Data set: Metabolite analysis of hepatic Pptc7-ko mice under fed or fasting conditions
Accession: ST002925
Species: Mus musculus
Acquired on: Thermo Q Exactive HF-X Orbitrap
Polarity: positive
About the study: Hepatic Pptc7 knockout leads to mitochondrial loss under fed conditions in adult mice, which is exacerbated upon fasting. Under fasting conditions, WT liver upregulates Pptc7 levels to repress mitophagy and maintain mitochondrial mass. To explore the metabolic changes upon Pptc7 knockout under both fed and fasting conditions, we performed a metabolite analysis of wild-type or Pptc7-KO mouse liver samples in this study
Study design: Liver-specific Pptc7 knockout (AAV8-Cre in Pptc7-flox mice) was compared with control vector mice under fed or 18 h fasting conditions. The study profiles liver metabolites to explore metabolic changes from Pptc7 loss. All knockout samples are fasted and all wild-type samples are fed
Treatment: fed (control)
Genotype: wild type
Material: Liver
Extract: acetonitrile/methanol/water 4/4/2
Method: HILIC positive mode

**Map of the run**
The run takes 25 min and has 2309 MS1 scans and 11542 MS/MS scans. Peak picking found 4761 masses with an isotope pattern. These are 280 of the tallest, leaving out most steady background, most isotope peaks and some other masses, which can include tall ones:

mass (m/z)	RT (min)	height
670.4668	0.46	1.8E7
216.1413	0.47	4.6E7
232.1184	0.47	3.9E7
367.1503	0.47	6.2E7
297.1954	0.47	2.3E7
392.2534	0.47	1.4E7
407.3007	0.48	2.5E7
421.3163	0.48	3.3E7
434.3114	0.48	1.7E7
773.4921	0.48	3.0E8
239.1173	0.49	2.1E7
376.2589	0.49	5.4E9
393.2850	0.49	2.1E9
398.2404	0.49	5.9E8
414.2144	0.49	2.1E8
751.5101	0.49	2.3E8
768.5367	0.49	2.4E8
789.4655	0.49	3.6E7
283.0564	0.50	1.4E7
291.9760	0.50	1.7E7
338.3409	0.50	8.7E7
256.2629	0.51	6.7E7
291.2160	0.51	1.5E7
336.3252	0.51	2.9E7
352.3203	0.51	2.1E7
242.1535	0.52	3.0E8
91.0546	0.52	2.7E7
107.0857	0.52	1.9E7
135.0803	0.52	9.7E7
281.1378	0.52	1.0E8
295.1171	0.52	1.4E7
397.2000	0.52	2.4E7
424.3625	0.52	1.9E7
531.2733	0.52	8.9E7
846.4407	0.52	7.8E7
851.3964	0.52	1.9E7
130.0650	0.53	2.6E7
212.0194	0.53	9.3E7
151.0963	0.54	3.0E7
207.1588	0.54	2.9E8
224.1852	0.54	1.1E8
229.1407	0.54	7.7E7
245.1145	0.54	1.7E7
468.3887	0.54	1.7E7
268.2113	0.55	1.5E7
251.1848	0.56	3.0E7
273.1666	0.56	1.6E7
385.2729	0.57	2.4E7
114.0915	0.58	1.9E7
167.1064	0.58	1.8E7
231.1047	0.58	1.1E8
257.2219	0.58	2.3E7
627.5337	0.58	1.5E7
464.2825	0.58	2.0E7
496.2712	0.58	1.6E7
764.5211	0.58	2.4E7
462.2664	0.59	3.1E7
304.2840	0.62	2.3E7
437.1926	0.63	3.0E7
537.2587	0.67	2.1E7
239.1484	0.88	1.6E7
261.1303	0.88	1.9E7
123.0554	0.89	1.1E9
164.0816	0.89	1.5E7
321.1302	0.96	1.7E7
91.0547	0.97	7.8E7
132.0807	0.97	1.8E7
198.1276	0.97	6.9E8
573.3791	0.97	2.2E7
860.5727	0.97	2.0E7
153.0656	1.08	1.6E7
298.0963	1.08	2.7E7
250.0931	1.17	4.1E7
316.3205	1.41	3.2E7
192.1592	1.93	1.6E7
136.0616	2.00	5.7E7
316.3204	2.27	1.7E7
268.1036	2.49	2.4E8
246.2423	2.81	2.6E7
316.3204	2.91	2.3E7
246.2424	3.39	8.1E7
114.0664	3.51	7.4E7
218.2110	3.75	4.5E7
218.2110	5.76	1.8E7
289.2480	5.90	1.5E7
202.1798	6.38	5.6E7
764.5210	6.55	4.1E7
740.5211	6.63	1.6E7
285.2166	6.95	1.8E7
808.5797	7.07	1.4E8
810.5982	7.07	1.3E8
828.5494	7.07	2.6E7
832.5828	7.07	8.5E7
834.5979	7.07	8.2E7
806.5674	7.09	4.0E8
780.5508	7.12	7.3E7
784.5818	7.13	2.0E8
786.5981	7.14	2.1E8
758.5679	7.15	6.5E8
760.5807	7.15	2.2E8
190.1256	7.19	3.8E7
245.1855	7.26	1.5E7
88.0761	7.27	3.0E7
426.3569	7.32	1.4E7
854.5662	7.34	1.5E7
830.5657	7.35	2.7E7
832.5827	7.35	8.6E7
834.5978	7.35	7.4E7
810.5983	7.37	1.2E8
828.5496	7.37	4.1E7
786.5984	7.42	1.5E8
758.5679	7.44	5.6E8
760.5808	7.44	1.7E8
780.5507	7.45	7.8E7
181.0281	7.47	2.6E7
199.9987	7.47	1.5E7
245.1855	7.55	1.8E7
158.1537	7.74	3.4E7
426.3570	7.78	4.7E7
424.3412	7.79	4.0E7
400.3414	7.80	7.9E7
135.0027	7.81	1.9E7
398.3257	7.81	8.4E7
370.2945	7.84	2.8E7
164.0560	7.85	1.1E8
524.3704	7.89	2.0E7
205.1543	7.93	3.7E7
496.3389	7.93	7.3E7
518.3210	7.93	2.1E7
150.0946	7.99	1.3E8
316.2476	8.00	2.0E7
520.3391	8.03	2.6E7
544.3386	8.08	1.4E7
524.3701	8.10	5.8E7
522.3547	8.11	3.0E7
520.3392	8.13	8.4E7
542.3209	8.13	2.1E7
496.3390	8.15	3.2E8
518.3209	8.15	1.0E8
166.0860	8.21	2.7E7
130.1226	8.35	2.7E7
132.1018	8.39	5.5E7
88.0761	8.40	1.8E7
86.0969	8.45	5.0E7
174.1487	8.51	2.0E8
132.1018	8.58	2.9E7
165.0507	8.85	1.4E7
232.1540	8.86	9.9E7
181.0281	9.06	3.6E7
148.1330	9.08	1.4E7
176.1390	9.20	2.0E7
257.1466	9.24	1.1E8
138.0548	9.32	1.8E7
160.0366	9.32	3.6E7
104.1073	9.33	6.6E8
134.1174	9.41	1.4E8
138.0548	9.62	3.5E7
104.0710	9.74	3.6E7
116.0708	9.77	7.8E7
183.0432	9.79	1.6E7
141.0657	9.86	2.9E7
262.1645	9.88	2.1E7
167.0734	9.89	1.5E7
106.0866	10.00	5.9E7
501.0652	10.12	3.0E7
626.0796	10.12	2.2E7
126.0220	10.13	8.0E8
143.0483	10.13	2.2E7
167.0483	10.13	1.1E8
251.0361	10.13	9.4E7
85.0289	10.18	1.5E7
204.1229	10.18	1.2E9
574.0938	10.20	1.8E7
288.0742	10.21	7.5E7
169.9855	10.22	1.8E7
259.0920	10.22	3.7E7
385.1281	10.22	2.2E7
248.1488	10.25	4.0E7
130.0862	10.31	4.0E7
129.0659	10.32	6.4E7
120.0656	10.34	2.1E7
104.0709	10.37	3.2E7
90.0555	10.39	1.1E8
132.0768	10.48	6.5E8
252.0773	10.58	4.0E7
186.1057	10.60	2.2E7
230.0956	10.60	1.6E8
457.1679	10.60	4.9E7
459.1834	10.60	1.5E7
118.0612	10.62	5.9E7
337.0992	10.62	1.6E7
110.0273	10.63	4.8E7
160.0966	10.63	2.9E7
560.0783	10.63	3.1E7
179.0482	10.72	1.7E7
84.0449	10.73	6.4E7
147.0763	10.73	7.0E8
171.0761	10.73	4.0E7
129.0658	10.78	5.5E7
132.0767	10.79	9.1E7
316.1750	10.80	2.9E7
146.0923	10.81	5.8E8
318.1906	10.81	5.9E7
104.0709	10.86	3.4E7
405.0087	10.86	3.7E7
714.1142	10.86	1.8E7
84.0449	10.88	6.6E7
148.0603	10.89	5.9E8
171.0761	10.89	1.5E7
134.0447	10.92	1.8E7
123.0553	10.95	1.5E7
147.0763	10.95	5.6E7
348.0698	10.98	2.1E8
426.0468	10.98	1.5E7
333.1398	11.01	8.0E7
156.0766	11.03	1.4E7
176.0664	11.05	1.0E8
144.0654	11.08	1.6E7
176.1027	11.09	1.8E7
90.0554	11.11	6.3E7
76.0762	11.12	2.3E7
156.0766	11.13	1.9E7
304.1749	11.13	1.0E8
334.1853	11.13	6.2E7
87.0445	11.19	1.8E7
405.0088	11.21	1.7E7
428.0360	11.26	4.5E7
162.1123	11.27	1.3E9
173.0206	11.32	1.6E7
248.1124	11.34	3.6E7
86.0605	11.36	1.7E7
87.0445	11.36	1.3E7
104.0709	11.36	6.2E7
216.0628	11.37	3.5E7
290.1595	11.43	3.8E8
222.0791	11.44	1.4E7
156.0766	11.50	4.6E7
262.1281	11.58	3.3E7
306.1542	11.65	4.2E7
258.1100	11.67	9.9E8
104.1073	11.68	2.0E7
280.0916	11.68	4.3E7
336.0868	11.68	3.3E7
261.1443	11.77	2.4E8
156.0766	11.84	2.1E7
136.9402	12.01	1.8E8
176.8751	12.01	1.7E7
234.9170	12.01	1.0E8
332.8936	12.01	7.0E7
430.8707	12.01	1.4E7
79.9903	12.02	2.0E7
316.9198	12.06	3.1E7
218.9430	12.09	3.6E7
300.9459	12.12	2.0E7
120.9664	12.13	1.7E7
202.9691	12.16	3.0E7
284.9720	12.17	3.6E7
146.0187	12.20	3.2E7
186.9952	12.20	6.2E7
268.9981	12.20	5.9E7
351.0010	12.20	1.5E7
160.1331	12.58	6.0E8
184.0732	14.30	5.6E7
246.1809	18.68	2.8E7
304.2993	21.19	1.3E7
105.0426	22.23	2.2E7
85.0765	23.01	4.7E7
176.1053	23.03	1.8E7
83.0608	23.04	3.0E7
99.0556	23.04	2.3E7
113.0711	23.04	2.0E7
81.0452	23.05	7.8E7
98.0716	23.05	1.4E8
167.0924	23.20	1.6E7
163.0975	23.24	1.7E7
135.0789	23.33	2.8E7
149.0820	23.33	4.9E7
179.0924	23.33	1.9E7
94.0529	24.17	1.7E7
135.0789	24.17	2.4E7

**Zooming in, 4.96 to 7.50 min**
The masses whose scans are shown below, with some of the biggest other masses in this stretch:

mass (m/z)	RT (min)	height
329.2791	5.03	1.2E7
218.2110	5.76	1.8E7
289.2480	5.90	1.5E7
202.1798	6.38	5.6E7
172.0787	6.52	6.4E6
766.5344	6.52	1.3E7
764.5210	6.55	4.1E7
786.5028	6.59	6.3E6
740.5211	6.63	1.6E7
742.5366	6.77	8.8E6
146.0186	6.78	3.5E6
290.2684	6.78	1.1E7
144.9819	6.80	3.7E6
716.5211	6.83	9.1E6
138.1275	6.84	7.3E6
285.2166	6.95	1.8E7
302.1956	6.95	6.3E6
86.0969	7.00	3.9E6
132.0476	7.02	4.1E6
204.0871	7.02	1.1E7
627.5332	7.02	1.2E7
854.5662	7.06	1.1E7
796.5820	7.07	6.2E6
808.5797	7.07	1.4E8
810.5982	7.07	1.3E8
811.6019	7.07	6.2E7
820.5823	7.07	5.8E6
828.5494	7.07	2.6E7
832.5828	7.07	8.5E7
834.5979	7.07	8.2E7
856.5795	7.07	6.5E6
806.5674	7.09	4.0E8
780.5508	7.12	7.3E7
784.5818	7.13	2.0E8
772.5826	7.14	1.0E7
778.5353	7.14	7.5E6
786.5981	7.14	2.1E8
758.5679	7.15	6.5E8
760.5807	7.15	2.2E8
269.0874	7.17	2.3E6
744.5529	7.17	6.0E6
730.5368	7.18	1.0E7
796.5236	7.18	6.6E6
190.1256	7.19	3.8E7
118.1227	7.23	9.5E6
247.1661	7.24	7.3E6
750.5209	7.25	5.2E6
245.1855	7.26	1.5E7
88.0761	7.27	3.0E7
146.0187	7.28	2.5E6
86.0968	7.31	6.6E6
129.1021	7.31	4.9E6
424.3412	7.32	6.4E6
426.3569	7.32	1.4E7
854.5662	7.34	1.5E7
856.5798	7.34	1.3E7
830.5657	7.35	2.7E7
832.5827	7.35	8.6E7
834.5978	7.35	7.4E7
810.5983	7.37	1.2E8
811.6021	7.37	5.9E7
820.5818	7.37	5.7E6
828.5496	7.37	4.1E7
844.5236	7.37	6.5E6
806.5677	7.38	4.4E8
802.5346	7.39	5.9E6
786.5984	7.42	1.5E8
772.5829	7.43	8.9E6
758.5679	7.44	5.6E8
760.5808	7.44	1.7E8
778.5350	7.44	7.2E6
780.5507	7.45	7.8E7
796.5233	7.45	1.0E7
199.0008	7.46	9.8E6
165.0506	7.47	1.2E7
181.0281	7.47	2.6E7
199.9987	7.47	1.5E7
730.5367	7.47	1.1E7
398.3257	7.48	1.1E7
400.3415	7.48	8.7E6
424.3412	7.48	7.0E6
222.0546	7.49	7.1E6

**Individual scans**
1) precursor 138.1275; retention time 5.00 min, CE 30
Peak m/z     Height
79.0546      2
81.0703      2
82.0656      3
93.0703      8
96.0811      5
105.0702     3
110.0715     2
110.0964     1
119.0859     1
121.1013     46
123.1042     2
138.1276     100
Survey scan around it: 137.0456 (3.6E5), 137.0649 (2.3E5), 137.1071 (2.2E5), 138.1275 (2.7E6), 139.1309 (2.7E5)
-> The ion is C9H16N+.
Fragment ions:
81.0703 C6H9+ (C3H7N lost)
82.0656 C5H8N+ (C4H8 lost)
93.0703 C7H9+ (C2H7N lost)
96.0811 C6H10N+ (C3H6 lost)
121.1013 C9H13+ (NH3 lost)
138.1276 C9H16N+ (precursor)

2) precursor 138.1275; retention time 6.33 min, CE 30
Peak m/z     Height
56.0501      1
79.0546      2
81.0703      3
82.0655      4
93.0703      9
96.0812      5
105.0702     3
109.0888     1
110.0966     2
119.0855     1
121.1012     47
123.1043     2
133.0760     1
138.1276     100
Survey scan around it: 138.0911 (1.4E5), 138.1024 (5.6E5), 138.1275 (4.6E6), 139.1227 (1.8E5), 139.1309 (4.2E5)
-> The ion is C9H16N+.
Fragment ions:
79.0546 C6H7+ (C3H9N lost)
81.0703 C6H9+ (C3H7N lost)
82.0655 C5H8N+ (C4H8 lost)
93.0703 C7H9+ (C2H7N lost)
96.0812 C6H10N+ (C3H6 lost)
121.1012 C9H13+ (NH3 lost)
138.1276 C9H16N+ (precursor)

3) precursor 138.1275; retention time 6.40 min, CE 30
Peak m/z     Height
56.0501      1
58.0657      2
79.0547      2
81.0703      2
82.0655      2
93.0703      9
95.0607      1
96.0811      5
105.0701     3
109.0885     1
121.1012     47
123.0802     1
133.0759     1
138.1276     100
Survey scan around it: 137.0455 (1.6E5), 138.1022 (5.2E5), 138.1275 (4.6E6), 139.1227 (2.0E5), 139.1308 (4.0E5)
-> The ion is C9H16N+.
Fragment ions:
58.0657 C3H8N+ (C6H8 lost)
79.0547 C6H7+ (C3H9N lost)
81.0703 C6H9+ (C3H7N lost)
82.0655 C5H8N+ (C4H8 lost)
93.0703 C7H9+ (C2H7N lost)
96.0811 C6H10N+ (C3H6 lost)
121.1012 C9H13+ (NH3 lost)
138.1276 C9H16N+ (precursor)

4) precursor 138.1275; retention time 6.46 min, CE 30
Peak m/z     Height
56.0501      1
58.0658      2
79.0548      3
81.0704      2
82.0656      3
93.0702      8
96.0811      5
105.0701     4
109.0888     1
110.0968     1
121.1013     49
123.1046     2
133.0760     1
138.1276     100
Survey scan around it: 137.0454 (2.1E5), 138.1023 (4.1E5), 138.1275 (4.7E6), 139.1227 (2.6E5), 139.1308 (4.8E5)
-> The ion is C9H16N+.
Fragment ions:
58.0658 C3H8N+ (C6H8 lost)
79.0548 C6H7+ (C3H9N lost)
82.0656 C5H8N+ (C4H8 lost)
93.0702 C7H9+ (C2H7N lost)
96.0811 C6H10N+ (C3H6 lost)
121.1013 C9H13+ (NH3 lost)
138.1276 C9H16N+ (precursor)

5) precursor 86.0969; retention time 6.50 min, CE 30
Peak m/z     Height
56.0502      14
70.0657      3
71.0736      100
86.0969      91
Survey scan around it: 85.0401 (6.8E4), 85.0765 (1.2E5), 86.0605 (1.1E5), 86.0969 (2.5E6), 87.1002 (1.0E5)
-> Tentative composition C5H12N+.
Fragment ions:
56.0502 C3H6N+ (C2H6 lost)
86.0969 C5H12N+ (precursor)
Ranked candidates:
n,n,n-trimethylethenaminium, C=C[N+](C)(C)C as [M]+ 0.17
diethyl(methanidylidene)azanium, [CH-]=[N+](CC)CC as [M+H]+ 0.07
N-ethenyl-N-methylethanamine, C=CN(C)CC as [M+H]+ 0.03
something else 0.73

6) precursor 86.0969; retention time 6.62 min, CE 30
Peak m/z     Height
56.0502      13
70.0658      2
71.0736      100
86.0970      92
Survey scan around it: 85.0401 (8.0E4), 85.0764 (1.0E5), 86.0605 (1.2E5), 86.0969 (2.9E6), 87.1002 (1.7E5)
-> Tentative composition C5H12N+.
Fragment ions:
56.0502 C3H6N+ (C2H6 lost)
86.0970 C5H12N+ (precursor)
Ranked candidates:
n,n,n-trimethylethenaminium, C=C[N+](C)(C)C as [M]+ 0.17
diethyl(methanidylidene)azanium, [CH-]=[N+](CC)CC as [M+H]+ 0.07
N-ethenyl-N-methylethanamine, C=CN(C)CC as [M+H]+ 0.03
something else 0.73

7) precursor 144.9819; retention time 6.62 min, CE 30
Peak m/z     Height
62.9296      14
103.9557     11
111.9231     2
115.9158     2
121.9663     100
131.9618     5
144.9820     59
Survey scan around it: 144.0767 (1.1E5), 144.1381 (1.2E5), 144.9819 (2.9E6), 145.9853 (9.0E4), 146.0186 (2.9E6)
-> Reads as inorganic or metal-containing ion.

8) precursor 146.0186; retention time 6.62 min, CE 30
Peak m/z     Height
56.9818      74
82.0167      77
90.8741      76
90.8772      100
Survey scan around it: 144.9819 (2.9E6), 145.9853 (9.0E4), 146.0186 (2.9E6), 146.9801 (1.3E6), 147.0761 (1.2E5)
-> Reads as inorganic or metal-containing ion.

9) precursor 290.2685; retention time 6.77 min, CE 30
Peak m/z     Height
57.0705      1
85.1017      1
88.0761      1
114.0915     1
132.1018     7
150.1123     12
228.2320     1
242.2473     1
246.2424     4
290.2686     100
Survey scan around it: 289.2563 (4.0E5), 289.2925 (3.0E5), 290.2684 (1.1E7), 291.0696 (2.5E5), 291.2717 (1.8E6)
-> The ion is C16H36NO3+.
Fragment ions:
57.0705 C4H9+
85.1017 C6H13+
88.0761 C4H10NO+
114.0915 C6H12NO+
132.1018 C6H14NO2+
150.1123 C6H16NO3+
228.2320 C14H30NO+ (C2H6O2 lost)
242.2473 C15H32NO+ (CH4O2 lost)
246.2424 C14H32NO2+ (C2H4O lost)
290.2686 C16H36NO3+ (precursor)

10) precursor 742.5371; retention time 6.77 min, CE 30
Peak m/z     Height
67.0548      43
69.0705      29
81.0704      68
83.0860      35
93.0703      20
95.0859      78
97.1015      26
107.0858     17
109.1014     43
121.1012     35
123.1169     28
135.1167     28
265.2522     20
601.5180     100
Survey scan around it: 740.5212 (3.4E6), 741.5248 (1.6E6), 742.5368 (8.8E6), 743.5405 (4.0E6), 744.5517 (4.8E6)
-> Fragments are those of a phosphatidylethanolamine. Mass fits PE 36:3, C41H76NO8P, as [M+H]+. Only the total of carbons and double bonds is known.
Fragment ions:
67.0548 C5H7+
69.0705 C5H9+
81.0704 C6H9+
83.0860 C6H11+
93.0703 C7H9+
95.0859 C7H11+
97.1015 C7H13+
107.0858 C8H11+
109.1014 C8H13+
121.1012 C9H13+
123.1169 C9H15+
135.1167 C10H15+
265.2522 C18H33O+
601.5180 C39H69O4+

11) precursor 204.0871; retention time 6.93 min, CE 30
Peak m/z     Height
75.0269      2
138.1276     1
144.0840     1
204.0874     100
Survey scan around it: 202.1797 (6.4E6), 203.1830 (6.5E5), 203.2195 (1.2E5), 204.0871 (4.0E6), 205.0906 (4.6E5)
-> The ion is C9H18NS2+.
Fragment ions:
75.0269 C3H7S+
138.1276 C9H16N+ (H2S2 lost)
144.0840 C7H14NS+ (C2H4S lost)
204.0874 C9H18NS2+ (precursor)
Ranked candidates for C9H17NS2 [M+H]+:
CC1SC(C)N2CCCCC2S1 0.14
something else 0.86

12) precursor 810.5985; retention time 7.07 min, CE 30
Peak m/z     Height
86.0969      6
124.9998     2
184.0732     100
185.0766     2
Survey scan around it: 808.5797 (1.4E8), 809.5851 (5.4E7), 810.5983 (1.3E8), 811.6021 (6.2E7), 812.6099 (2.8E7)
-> Level 3: PC 38:4 | C46H84NO8P | [M+H]+. Only the total of carbons and double bonds is known.
Fragment ions:
86.0969 C5H12N+
184.0732 C5H15NO4P+

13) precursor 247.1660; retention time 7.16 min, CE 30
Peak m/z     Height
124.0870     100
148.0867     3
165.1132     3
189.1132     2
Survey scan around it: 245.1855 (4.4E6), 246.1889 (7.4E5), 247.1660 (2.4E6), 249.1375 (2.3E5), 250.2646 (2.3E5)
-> Tentative composition C12H19N6+.
Fragment ions:
124.0870 C6H10N3+

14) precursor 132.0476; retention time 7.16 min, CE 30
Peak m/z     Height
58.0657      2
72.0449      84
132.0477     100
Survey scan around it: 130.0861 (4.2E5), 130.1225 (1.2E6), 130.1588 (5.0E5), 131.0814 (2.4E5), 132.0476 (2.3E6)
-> Likely formula C5H9NOS ([M+H]+, ion C5H10NOS+).
Fragment ions:
72.0449 C3H6NO+ (C2H4S lost)
132.0477 C5H10NOS+ (precursor)

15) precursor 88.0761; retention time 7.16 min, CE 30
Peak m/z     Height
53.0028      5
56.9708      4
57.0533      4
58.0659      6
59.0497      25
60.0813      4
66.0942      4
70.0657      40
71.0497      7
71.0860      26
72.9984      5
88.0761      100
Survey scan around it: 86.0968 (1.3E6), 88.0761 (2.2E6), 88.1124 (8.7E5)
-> Likely formula C4H9NO ([M+H]+, ion C4H10NO+).
Fragment ions:
58.0659 C3H8N+ (CH2O lost)
59.0497 C3H7O+ (CH3N lost)
60.0813 C3H10N+ (CO lost)
70.0657 C4H8N+ (H2O lost)
71.0497 C4H7O+ (NH3 lost)
88.0761 C4H10NO+ (precursor)
Ranked candidates for C4H9NO [M+H]+:
Morpholine, C1COCCN1 0.17
Isobutyramide, CC(C)C(N)=O 0.13
3,3-dimethylaziridin-2-ol, CC1(C)NC1O 0.07
3-aminobut-3-en-2-ol, C=C(N)C(C)O 0.07
2,3,3-trimethyloxaziridine, CN1OC1(C)C 0.05
something else 0.51

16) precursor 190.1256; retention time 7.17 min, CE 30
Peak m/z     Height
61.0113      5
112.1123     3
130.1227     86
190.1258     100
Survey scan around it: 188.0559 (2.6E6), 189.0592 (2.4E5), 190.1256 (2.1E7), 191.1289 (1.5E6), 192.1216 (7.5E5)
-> Likely formula C9H19NOS ([M+H]+, ion C9H20NOS+).
Fragment ions:
61.0113 C2H5S+
130.1227 C7H16NO+ (C2H4S lost)
190.1258 C9H20NOS+ (precursor)
Ranked candidates for C9H19NOS [M+H]+:
N-(2-sulfanylethyl)heptanamide, CCCCCCC(=O)NCCS 0.05
CC(=O)CCCCCNCCS (in silico) 0.05
something else 0.90

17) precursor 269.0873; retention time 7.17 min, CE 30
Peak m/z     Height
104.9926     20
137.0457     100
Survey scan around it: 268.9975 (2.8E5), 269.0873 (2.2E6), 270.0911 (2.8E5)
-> Likely Inosine, O=c1nc[nH]c2c1ncn2C1OC(CO)C(O)C1O (C10H12N4O5, [M+H]+). Class: Purine nucleosides.
Fragment ions:
137.0457 C5H5N4O+ from *n1cnc2c(=O)nc[nH]c21
Ranked candidates for C10H12N4O5 [M+H]+:
Inosine, O=c1nc[nH]c2c1ncn2C1OC(CO)C(O)C1O 0.74
Allopurinol riboside, OCC1OC(n2ncc3c(O)ncnc32)C(O)C1O 0.10
something else 0.16

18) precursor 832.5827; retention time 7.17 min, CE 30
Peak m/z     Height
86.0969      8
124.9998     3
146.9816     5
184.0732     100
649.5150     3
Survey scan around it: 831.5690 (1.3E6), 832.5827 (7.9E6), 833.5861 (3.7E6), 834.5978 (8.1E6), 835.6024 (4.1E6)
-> Comes out with scan 12, and the two masses fit one molecule, C46H84NO8P, as [M+H]+ there and [M+Na]+ here. So this ion is probably C46H84NNaO8P+.
Fragment ions:
86.0969 C5H12N+
146.9816 C2H5NaO4P+

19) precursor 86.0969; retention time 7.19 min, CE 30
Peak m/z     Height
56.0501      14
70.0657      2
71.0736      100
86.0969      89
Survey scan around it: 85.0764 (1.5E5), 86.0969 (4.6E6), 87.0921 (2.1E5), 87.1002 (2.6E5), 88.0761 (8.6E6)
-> Tentative composition C5H12N+.
Fragment ions:
56.0501 C3H6N+ (C2H6 lost)
86.0969 C5H12N+ (precursor)
Ranked candidates:
n,n,n-trimethylethenaminium, C=C[N+](C)(C)C as [M]+ 0.17
diethyl(methanidylidene)azanium, [CH-]=[N+](CC)CC as [M+H]+ 0.07
N-ethenyl-N-methylethanamine, C=CN(C)CC as [M+H]+ 0.03
something else 0.73

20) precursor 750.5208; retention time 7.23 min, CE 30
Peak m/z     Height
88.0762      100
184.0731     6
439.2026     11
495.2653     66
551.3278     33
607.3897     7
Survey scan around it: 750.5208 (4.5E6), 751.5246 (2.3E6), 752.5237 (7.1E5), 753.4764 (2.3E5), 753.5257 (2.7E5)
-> By mass alone: 88.0762 C4H10NO+. Tentative formulas, best first: C46H73NO5P+ 0.28. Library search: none.

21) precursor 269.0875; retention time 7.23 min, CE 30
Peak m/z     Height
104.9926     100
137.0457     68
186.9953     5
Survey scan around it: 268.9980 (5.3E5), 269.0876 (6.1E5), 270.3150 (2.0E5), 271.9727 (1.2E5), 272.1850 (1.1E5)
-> Likely Inosine, O=c1nc[nH]c2c1ncn2C1OC(CO)C(O)C1O (C10H12N4O5, [M+H]+). Class: Purine nucleosides.
Fragment ions:
137.0457 C5H5N4O+ from *n1cnc2c(=O)nc[nH]c21
Ranked candidates for C10H12N4O5 [M+H]+:
Inosine, O=c1nc[nH]c2c1ncn2C1OC(CO)C(O)C1O 0.73
Allopurinol riboside, OCC1OC(n2ncc3c(O)ncnc32)C(O)C1O 0.10
something else 0.17

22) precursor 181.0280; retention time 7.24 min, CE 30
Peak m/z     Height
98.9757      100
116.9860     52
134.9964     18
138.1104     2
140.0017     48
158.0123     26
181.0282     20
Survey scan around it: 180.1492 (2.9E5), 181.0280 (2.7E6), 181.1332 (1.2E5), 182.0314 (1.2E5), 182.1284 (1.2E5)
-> Probably not a sample metabolite as such: calcium adduct ion, CaC6H9N2O2+.

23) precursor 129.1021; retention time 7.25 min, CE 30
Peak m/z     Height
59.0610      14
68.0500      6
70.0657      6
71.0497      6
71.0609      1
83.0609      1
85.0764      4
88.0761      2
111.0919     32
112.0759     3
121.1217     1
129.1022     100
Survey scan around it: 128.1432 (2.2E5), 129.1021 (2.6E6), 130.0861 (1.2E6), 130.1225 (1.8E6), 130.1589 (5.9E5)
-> Likely formula C6H12N2O ([M+H]+, ion C6H13N2O+).
Fragment ions:
59.0610 C2H7N2+ (C4H6O lost)
68.0500 C4H6N+ (C2H7NO lost)
70.0657 C4H8N+ (C2H5NO lost)
71.0497 C4H7O+ (C2H6N2 lost)
85.0764 C4H9N2+ (C2H4O lost)
88.0761 C4H10NO+ (C2H3N lost)
111.0919 C6H11N2+ (H2O lost)
112.0759 C6H10NO+ (NH3 lost)
129.1022 C6H13N2O+ (precursor)

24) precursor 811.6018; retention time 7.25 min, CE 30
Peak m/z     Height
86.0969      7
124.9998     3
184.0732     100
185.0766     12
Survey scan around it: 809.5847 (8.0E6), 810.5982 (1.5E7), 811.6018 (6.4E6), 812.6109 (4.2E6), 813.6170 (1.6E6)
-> Probably PC 38:4, C46H84NO8P, as [M+H]+. What was isolated is the M+1 isotope of that ion.

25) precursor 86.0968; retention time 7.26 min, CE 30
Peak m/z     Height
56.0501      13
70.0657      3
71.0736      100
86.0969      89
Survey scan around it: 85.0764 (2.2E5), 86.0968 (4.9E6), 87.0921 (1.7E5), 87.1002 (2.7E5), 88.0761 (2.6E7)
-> Tentative composition C5H12N+.
Fragment ions:
56.0501 C3H6N+ (C2H6 lost)
86.0969 C5H12N+ (precursor)
Ranked candidates:
n,n,n-trimethylethenaminium, C=C[N+](C)(C)C as [M]+ 0.17
diethyl(methanidylidene)azanium, [CH-]=[N+](CC)CC as [M+H]+ 0.07
N-ethenyl-N-methylethanamine, C=CN(C)CC as [M+H]+ 0.03
something else 0.73

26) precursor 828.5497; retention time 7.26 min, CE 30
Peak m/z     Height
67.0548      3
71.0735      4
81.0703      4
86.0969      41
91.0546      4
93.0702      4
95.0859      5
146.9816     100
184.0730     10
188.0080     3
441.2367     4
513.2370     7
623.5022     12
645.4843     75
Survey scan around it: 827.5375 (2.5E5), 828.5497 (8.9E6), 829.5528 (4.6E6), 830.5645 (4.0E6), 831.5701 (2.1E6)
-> Likely formula C46H80NO8P ([M+Na]+, ion C46H80NNaO8P+). Class: Glycerophospholipids.
Fragment ions:
86.0969 C5H12N+
95.0859 C7H11+
146.9816 C2H5NaO4P+
513.2370 C27H39NaO6P+

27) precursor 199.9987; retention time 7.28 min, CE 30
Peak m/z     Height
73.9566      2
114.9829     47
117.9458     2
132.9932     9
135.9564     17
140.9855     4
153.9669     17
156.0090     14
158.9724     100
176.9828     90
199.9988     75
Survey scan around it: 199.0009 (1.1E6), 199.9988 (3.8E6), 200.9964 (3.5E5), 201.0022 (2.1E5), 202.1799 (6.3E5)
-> Reads as inorganic or metal-containing ion.

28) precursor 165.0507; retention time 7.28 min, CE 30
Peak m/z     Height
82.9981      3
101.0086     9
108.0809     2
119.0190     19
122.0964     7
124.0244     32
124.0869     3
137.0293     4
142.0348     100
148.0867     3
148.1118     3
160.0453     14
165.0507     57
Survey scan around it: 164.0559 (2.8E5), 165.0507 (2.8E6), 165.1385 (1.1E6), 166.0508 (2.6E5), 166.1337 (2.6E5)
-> Probably not a sample metabolite as such: magnesium adduct ion, MgC6H9N2O2+.

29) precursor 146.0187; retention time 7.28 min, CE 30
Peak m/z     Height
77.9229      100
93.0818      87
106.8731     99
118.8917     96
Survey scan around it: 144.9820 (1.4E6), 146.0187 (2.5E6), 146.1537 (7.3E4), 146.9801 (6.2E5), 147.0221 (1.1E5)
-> Reads as inorganic or metal-containing ion.

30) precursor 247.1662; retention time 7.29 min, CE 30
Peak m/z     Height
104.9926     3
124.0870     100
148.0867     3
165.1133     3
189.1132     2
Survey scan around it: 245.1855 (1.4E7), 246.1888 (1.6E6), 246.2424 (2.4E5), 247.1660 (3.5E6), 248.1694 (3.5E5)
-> Tentative composition C12H19N6+.
Fragment ions:
124.0870 C6H10N3+

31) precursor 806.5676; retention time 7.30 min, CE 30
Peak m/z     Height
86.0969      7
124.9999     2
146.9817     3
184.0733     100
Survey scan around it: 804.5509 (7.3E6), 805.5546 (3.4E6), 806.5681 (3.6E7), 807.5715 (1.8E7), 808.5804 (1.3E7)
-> Elutes with scan 26, and the two masses fit one molecule, C46H80NO8P, as [M+Na]+ there and [M+H]+ here. [M+H]+ of PC 38:6, C46H80NO8P.
Fragment ions:
86.0969 C5H12N+
184.0733 C5H15NO4P+

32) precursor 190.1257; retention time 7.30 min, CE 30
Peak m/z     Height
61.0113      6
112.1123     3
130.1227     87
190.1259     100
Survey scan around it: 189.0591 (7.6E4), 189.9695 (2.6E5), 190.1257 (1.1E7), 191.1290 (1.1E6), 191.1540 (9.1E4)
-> Likely formula C9H19NOS ([M+H]+, ion C9H20NOS+).
Fragment ions:
61.0113 C2H5S+
130.1227 C7H16NO+ (C2H4S lost)
190.1259 C9H20NOS+ (precursor)
Ranked candidates for C9H19NOS [M+H]+:
N-(2-sulfanylethyl)heptanamide, CCCCCCC(=O)NCCS 0.05
CC(=O)CCCCCNCCS (in silico) 0.05
something else 0.90

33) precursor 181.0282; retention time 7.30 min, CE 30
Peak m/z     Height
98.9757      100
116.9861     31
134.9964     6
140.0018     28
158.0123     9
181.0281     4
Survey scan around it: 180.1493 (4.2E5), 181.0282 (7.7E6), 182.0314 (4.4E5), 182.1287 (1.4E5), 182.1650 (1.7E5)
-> Probably not a sample metabolite as such: calcium adduct ion, CaC6H9N2O2+.

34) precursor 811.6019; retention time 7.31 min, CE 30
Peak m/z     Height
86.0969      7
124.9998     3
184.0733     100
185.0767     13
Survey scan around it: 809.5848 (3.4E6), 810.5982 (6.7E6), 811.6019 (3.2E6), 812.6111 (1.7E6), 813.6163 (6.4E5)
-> Probably PC 38:4, C46H84NO8P, as [M+H]+. What was isolated is the M+1 isotope of that ion.

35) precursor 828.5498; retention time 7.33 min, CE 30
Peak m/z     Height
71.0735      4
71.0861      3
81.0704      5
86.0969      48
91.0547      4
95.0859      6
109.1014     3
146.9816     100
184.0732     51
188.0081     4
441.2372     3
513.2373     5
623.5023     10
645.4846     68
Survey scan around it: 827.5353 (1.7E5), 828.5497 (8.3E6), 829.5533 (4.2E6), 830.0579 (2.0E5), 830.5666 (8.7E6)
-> Elutes with scan 31, and together they fit one molecule, C46H80NO8P, as [M+H]+ there and [M+Na]+ here. So this ion is probably C46H80NNaO8P+.
Fragment ions:
81.0704 C6H9+
86.0969 C5H12N+
91.0547 C7H7+
95.0859 C7H11+
146.9816 C2H5NaO4P+
513.2373 C27H39NaO6P+

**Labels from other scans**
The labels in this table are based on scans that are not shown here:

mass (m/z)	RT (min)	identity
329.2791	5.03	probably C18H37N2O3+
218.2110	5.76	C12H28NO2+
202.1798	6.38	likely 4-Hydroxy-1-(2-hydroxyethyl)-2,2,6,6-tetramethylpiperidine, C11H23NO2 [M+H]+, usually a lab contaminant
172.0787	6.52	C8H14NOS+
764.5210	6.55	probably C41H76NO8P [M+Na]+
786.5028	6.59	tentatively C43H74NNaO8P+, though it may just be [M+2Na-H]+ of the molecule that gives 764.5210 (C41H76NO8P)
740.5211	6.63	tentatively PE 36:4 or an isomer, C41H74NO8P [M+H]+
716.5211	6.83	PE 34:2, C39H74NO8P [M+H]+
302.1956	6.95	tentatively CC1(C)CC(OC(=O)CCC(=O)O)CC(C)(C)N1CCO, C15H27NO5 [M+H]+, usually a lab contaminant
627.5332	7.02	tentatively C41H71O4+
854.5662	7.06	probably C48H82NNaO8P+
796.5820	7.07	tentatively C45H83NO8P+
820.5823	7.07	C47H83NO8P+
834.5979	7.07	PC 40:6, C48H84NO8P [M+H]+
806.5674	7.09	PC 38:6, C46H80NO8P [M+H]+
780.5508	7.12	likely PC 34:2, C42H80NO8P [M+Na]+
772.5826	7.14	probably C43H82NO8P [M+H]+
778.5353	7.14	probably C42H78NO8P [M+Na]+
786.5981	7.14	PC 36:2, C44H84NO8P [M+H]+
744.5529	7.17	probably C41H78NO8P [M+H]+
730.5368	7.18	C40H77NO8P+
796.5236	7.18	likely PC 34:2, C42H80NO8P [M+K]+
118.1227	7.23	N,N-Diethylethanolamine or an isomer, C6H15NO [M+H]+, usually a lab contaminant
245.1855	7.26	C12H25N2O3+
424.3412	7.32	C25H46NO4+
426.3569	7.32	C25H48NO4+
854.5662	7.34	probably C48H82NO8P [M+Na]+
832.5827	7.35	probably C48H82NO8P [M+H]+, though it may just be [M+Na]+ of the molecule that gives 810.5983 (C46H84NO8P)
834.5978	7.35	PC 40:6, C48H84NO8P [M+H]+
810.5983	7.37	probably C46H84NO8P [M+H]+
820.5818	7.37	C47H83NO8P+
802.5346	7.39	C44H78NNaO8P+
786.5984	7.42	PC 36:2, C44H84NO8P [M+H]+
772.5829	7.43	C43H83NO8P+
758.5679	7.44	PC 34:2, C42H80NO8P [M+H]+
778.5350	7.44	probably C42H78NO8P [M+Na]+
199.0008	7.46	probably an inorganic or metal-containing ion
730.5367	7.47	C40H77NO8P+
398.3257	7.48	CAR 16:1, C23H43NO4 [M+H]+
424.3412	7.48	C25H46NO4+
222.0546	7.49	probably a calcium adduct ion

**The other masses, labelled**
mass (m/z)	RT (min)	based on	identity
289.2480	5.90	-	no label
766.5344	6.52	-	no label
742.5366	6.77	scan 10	PE 36:3, C41H76NO8P [M+H]+
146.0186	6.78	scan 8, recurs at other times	probably an inorganic or metal-containing ion (perhaps background, or a peak's tail)
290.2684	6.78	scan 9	C16H36NO3+
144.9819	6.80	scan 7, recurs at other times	probably an inorganic or metal-containing ion (perhaps background, or a peak's tail)
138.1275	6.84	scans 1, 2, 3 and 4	C9H16N+
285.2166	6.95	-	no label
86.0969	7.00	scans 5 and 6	tentatively C5H12N+
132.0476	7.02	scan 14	probably C5H9NOS [M+H]+
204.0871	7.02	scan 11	C9H18NS2+
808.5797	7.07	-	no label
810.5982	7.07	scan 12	PC 38:4, C46H84NO8P [M+H]+
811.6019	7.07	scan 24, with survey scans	probably an isotope peak of 810.5982
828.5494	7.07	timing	probably [M+Na]+ of the molecule that gives 806.5674 (PC 38:6)
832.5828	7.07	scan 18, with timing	probably [M+Na]+ of the molecule that gives 810.5982 (PC 38:4)
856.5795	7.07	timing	probably [M+Na]+ of the molecule that gives 834.5979 (PC 40:6)
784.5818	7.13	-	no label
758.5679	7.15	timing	probably [M+H]+ of the molecule that gives 780.5508 (likely PC 34:2)
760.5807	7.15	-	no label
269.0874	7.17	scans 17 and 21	likely Inosine, C10H12N4O5 [M+H]+
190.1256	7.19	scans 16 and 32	probably C9H19NOS [M+H]+
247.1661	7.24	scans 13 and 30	tentatively C12H19N6+
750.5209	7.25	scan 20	no label
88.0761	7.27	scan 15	probably C4H9NO [M+H]+
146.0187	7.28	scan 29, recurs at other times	probably an inorganic or metal-containing ion (perhaps background, or a peak's tail)
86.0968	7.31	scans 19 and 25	tentatively C5H12N+
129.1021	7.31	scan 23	probably C6H12N2O [M+H]+
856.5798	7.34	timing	probably [M+Na]+ of the molecule that gives 834.5978 (PC 40:6)
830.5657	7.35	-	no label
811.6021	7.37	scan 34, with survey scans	probably an isotope peak of 810.5983
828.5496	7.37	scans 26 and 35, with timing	probably [M+Na]+ of the molecule that gives 806.5677 (PC 38:6)
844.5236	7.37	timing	probably [M+K]+ of the molecule that gives 806.5677 (PC 38:6)
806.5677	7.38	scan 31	PC 38:6, C46H80NO8P [M+H]+
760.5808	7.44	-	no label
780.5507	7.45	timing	probably [M+Na]+ of the molecule that gives 758.5679 (PC 34:2)
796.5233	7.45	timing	probably [M+K]+ of the molecule that gives 758.5679 (PC 34:2)
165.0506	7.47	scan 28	probably a magnesium adduct ion
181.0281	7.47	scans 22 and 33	probably a calcium adduct ion
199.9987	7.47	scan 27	probably an inorganic or metal-containing ion
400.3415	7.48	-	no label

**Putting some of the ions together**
- At 7.07 min, 2 masses probably come from one molecule, PC 38:4 (C46H84NO8P): 810.5982 [M+H]+ and 832.5828 [M+Na]+.
- At 7.07 min, 2 masses probably come from one molecule, PC 40:6 (C48H84NO8P): 834.5979 [M+H]+ and 856.5795 [M+Na]+.
- At 7.09 min, 2 masses probably come from one molecule, PC 38:6 (C46H80NO8P): 806.5674 [M+H]+ and 828.5494 [M+Na]+.
- At 7.12 min, 2 masses probably come from one molecule, likely PC 34:2 (C42H80NO8P): 780.5508 [M+Na]+ and 758.5679 [M+H]+.
- At 7.35 min, 2 masses probably come from one molecule, PC 40:6 (C48H84NO8P): 834.5978 [M+H]+ and 856.5798 [M+Na]+.
- At 7.38 min, 3 masses probably come from one molecule, PC 38:6 (C46H80NO8P): 806.5677 [M+H]+, 828.5496 [M+Na]+ and 844.5236 [M+K]+.
- At 7.44 min, 3 masses probably come from one molecule, PC 34:2 (C42H80NO8P): 758.5679 [M+H]+, 780.5507 [M+Na]+ and 796.5233 [M+K]+.